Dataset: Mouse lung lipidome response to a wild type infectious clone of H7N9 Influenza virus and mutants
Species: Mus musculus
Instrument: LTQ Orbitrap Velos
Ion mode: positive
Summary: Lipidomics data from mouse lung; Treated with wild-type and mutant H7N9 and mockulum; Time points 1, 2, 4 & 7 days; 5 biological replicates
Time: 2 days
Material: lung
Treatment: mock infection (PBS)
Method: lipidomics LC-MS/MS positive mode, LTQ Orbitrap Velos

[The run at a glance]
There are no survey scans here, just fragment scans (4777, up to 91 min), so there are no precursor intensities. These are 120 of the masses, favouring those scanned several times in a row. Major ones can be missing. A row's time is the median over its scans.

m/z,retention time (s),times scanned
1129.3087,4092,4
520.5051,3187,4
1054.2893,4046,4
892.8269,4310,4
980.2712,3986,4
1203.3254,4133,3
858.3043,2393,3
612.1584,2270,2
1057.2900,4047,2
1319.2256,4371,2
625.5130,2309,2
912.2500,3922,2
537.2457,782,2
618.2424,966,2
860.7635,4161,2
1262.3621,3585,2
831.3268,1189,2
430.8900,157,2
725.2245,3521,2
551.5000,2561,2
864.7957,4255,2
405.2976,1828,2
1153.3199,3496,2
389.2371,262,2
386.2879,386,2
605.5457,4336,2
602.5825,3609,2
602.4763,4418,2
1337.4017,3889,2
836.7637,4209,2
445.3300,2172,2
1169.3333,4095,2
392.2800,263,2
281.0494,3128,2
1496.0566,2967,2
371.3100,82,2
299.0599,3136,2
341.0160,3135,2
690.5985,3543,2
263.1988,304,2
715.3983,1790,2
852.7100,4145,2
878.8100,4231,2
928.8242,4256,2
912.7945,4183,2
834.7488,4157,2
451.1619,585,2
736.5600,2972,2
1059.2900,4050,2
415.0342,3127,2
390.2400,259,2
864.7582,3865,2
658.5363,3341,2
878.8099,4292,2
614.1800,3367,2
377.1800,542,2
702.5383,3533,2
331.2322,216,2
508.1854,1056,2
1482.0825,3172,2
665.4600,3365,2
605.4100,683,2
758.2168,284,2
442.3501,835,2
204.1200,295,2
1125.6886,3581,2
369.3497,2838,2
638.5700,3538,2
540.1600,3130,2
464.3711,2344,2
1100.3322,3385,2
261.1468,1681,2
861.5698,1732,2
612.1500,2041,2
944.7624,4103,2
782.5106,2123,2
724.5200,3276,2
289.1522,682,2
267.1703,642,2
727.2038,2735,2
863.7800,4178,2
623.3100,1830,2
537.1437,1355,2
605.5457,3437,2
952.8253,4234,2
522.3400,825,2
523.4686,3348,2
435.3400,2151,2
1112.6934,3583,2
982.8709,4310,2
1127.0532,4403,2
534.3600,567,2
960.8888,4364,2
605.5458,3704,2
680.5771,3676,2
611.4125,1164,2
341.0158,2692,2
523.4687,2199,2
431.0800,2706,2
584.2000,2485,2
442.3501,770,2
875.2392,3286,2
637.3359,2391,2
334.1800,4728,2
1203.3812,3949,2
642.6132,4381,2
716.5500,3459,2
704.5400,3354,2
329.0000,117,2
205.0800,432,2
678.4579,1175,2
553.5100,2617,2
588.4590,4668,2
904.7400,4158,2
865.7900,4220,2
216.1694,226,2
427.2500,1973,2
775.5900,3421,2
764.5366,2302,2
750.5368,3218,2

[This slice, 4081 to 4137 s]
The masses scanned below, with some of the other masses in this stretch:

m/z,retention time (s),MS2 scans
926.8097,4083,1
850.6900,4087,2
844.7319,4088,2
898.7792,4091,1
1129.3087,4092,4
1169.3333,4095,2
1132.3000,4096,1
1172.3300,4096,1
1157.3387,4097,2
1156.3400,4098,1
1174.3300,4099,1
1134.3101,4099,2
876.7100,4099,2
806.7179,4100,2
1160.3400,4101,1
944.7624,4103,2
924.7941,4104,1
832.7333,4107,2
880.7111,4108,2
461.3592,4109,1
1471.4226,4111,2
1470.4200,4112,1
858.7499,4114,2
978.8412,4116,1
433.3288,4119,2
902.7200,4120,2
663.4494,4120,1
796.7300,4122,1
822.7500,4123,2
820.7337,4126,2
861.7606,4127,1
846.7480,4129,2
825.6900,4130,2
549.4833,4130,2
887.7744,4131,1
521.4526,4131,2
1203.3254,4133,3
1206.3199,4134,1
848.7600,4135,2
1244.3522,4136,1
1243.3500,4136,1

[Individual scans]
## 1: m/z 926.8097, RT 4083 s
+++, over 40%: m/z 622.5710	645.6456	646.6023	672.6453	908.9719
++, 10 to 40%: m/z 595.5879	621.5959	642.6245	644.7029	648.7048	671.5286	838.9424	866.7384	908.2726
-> Ion formula probably C59H108NO6+.

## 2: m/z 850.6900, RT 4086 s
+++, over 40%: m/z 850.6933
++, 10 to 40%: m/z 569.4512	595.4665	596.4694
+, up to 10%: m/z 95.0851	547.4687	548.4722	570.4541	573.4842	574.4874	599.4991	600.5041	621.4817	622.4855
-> Ion formula probably C53H94NaO6+.

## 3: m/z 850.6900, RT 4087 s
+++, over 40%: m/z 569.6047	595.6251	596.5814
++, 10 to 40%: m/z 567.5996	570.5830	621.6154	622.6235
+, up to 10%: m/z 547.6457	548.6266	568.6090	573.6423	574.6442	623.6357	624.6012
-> Ion formula probably C53H94NaO6+. The selected precursor is its M+1 isotope peak.

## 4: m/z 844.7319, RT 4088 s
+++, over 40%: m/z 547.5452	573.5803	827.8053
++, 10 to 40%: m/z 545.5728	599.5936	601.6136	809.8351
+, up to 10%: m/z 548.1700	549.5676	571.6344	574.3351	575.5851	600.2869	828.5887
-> Composition C53H98NO6+; not identified further. This scan alone may not settle the call.

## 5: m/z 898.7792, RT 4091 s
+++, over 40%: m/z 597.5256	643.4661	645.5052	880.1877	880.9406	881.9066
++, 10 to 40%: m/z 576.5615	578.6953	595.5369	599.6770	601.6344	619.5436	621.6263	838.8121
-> Ion formula probably C57H104NO6+.

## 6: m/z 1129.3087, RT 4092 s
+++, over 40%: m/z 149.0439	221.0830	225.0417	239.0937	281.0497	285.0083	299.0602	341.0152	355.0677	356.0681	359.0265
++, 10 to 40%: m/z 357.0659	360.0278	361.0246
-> Fragments with one fitting formula: 149.0439 C5H9O5+. No formula scored well. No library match.

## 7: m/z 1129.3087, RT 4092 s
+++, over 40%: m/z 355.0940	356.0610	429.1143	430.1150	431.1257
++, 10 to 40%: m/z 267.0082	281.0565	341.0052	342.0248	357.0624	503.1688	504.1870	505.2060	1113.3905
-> Likely siloxane background ion. This scan alone may not settle the call. (p = 0.93)

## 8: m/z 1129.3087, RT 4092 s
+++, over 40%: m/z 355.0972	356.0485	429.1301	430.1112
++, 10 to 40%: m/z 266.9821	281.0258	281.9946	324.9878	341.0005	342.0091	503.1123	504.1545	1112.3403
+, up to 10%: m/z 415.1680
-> Likely siloxane background ion. This scan alone may not settle the call. (p = 0.93)

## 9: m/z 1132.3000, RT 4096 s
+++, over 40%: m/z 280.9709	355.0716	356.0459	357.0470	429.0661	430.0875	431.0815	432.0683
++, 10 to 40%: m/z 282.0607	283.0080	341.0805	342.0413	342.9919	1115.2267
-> Likely siloxane background ion. This scan alone may not settle the call. (p = 0.92)

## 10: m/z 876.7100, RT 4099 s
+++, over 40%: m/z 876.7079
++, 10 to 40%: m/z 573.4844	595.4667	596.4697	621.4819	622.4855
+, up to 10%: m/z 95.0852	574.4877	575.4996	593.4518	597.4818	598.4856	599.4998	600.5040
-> Ion formula probably C55H96NaO6+.

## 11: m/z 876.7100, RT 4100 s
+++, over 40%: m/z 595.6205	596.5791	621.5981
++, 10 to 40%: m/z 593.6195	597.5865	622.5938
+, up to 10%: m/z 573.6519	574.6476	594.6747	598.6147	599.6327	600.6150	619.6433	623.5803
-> Ion formula probably C55H96NaO6+. The selected precursor is its M+1 isotope peak.

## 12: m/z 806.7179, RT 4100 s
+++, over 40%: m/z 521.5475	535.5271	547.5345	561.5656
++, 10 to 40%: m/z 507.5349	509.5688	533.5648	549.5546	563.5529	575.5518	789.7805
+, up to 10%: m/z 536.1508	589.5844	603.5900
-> Composition C50H96NO6+; not identified further. This scan alone may not settle the call.

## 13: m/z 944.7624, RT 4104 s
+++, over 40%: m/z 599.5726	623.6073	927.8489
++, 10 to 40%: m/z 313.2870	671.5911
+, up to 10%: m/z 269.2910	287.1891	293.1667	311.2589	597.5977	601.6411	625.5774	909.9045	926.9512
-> Ion formula probably C61H102NO6+.
Fragment ions:
  313.2870 C23H37+
  599.5726 C41H75O2+
  623.6073 C44H79O+
  671.5911 C44H79O4+

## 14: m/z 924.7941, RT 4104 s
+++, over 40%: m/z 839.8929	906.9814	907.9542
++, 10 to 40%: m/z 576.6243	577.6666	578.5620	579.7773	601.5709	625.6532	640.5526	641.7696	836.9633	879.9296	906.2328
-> Ion formula probably C59H106NO6+.

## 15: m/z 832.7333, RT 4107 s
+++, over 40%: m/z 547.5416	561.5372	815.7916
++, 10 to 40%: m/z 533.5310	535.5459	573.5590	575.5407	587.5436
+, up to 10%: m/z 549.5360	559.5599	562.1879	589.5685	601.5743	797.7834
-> Ion formula probably C52H98NO6+.

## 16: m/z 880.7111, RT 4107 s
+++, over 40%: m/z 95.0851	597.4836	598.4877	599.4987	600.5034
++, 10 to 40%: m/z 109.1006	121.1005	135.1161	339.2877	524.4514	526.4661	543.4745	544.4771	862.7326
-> Fragments with one fitting formula: 135.1161 C10H15+, 121.1005 C9H13+, 109.1006 C8H13+, 95.0851 C7H11+. No formula scored well. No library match.

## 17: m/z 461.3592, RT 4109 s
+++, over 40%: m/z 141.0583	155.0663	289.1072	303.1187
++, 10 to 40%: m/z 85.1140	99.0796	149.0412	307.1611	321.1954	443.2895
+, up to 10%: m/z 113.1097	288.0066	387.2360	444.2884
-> Composition C29H49O4+; not identified further. This scan alone may not settle the call. Some main peaks are unassigned, so the spectrum may be mixed.

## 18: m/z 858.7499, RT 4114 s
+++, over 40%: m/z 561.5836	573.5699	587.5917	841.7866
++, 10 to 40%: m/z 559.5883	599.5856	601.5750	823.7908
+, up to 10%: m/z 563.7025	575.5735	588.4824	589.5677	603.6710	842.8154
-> Composition C54H100NO6+; not identified further. This scan alone may not settle the call.

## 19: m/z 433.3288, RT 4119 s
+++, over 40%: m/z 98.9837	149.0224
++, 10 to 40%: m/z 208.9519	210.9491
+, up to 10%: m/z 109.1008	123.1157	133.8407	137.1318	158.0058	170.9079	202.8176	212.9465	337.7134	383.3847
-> Ion formula probably C27H45O4+. Some main peaks are unassigned, so the spectrum may be mixed.

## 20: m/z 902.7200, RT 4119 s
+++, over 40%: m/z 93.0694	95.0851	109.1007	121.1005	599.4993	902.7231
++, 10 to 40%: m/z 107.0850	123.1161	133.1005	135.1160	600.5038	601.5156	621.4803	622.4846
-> Ion formula probably C58H96NO6+. This scan alone may not settle the call. (p = 0.68).
Fragment ions:
  93.0694 C7H9+
  95.0851 C7H11+
  107.0850 C8H11+
  109.1007 C8H13+
  121.1005 C9H13+
  123.1161 C9H15+
  133.1005 C10H13+
  135.1160 C10H15+
  599.4993 C39H67O4+
  601.5156 C39H69O4+
  902.7231 C58H96NO6+ (precursor)

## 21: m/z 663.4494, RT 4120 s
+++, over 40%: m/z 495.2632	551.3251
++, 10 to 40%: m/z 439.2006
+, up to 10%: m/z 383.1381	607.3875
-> C42H63O4P, seen as [M+H]+. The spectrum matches Tris(2,4-di-tert-butylphenyl)phosphate, CC(C)(C)c1ccc(OP(=O)(Oc2ccc(C(C)(C)C)cc2C(C)(C)C)Oc2ccc(C(C)(C)C)cc2C(C)(C)C)c(C(C)(C)C)c1 (MSI level 2).
Fragment ions:
  383.1381 C22H24O4P+
  439.2006 C26H32O4P+
  495.2632 C30H40O4P+ loss of C12H24
  551.3251 C34H48O4P+ loss of C8H16
  607.3875 C38H56O4P+ loss of C4H8

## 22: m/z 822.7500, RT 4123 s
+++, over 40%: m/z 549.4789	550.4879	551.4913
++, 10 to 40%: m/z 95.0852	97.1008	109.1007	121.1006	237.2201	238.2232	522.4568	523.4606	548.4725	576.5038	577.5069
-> Composition C51H100NO6+; not identified further. This scan alone may not settle the call.

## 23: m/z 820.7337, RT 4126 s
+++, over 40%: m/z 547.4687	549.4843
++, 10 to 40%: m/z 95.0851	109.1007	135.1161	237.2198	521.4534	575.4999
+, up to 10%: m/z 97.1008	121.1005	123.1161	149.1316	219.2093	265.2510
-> Lipid: TG 48:2 (C51H94O6, [M+NH4]+).
Fragment ions:
  95.0851 C7H11+
  97.1008 C7H13+
  109.1007 C8H13+
  121.1005 C9H13+
  123.1161 C9H15+
  135.1161 C10H15+
  149.1316 C11H17+
  219.2093 C16H27+
  237.2198 C16H29O+
  265.2510 C18H33O+
  521.4534 C33H61O4+
  547.4687 C35H63O4+
  549.4843 C35H65O4+
  575.4999 C37H67O4+

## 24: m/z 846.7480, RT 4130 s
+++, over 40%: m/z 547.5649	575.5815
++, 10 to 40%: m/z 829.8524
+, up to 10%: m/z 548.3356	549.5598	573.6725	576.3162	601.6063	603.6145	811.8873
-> Composition C53H100NO6+; not identified further. This scan alone may not settle the call.

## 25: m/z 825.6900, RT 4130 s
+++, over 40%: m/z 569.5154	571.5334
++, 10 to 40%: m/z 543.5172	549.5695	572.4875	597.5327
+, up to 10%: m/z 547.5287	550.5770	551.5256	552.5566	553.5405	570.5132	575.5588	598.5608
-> Appears at about the same time as scan 23, and together they fit one molecule, C51H94O6, as [M+NH4]+ there and [M+Na]+ here. That would make the ion C51H94NaO6+.

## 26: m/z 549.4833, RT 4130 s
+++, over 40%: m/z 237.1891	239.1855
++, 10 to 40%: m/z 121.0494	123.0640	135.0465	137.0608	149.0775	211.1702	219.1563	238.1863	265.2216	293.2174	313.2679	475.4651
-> Composition C35H65O4+; not identified further. This scan alone may not settle the call.

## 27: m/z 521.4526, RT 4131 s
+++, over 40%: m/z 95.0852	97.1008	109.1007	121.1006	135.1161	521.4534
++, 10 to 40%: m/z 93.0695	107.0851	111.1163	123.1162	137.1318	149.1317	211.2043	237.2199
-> Composition C33H61O4+; not identified further. (p = 1.00).
Fragment ions:
  93.0695 C7H9+
  95.0852 C7H11+
  97.1008 C7H13+
  107.0851 C8H11+
  109.1007 C8H13+
  111.1163 C8H15+
  121.1006 C9H13+
  123.1162 C9H15+
  135.1161 C10H15+
  137.1318 C10H17+
  149.1317 C11H17+
  211.2043 C14H27O+
  237.2199 C16H29O+
  521.4534 C33H61O4+ (precursor)

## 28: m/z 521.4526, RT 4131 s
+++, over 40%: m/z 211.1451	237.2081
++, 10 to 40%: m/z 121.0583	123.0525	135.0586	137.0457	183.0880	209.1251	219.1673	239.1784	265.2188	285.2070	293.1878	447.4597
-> Composition C33H61O4+; not identified further. This scan alone may not settle the call.

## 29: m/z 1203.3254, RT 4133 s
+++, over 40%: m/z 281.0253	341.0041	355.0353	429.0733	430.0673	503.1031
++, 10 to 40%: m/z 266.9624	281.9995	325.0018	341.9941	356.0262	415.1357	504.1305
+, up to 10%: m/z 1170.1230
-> Likely siloxane background ion. This scan alone may not settle the call. (p = 0.93)

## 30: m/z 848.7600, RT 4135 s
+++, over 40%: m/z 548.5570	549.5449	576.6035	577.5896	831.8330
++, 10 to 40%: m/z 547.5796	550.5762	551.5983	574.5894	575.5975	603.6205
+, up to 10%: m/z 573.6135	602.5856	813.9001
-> Ion formula probably C53H102NO6+. This scan alone may not settle the call. (p = 0.63).
Fragment ions:
  547.5796 C38H75O+
  574.5894 C39H76NO+
  576.6035 C39H78NO+
  577.5896 C39H77O2+
  602.5856 C40H76NO2+

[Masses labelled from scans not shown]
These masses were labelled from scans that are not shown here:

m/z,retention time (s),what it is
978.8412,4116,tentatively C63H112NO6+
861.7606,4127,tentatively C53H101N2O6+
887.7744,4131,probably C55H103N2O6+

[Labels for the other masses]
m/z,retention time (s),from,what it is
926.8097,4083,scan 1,tentatively C59H108NO6+
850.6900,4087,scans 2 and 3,perhaps an isotope peak of C53H94NaO6+
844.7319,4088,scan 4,probably C53H98NO6+
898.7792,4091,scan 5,tentatively C57H104NO6+
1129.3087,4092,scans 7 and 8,probably a siloxane background ion
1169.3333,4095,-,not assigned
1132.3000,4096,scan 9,probably a siloxane background ion
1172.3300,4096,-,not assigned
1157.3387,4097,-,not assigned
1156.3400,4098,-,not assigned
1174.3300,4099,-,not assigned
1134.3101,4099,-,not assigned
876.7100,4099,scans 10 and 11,perhaps an isotope peak of C55H96NaO6+
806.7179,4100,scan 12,probably C50H96NO6+
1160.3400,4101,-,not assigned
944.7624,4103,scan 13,tentatively C61H102NO6+
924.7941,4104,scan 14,tentatively C59H106NO6+
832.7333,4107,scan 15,tentatively C52H98NO6+
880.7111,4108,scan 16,not assigned
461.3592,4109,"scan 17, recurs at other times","probably C29H49O4+ (the spectrum may be mixed) (perhaps background, or a peak's tail)"
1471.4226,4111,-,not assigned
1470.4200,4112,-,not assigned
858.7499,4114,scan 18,probably C54H100NO6+
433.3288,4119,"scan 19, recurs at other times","tentatively C27H45O4+ (the spectrum may be mixed) (perhaps background, or a peak's tail)"
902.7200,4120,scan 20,tentatively C58H96NO6+
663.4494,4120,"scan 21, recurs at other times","putatively Tris(2,4-di-tert-butylphenyl)phosphate, C42H63O4P [M+H]+, usually a lab contaminant (perhaps background, or a peak's tail)"
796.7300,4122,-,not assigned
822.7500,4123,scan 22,probably C51H100NO6+
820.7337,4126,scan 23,"TG 48:2, C51H94O6 [M+NH4]+"
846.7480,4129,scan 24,probably C53H100NO6+
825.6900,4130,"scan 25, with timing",probably [M+Na]+ of the molecule that gives 820.7337 (TG 48:2)
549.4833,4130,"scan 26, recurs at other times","probably C35H65O4+ (perhaps background, or a peak's tail)"
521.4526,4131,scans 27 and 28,C33H61O4+
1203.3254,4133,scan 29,probably a siloxane background ion
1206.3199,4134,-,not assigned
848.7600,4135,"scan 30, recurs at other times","tentatively C53H102NO6+ (perhaps background, or a peak's tail)"
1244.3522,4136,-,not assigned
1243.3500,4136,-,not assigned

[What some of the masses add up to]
- At 4126 s, 2 masses probably come from one molecule, TG 48:2 (C51H94O6): 820.7337 [M+NH4]+ and 825.6900 [M+Na]+.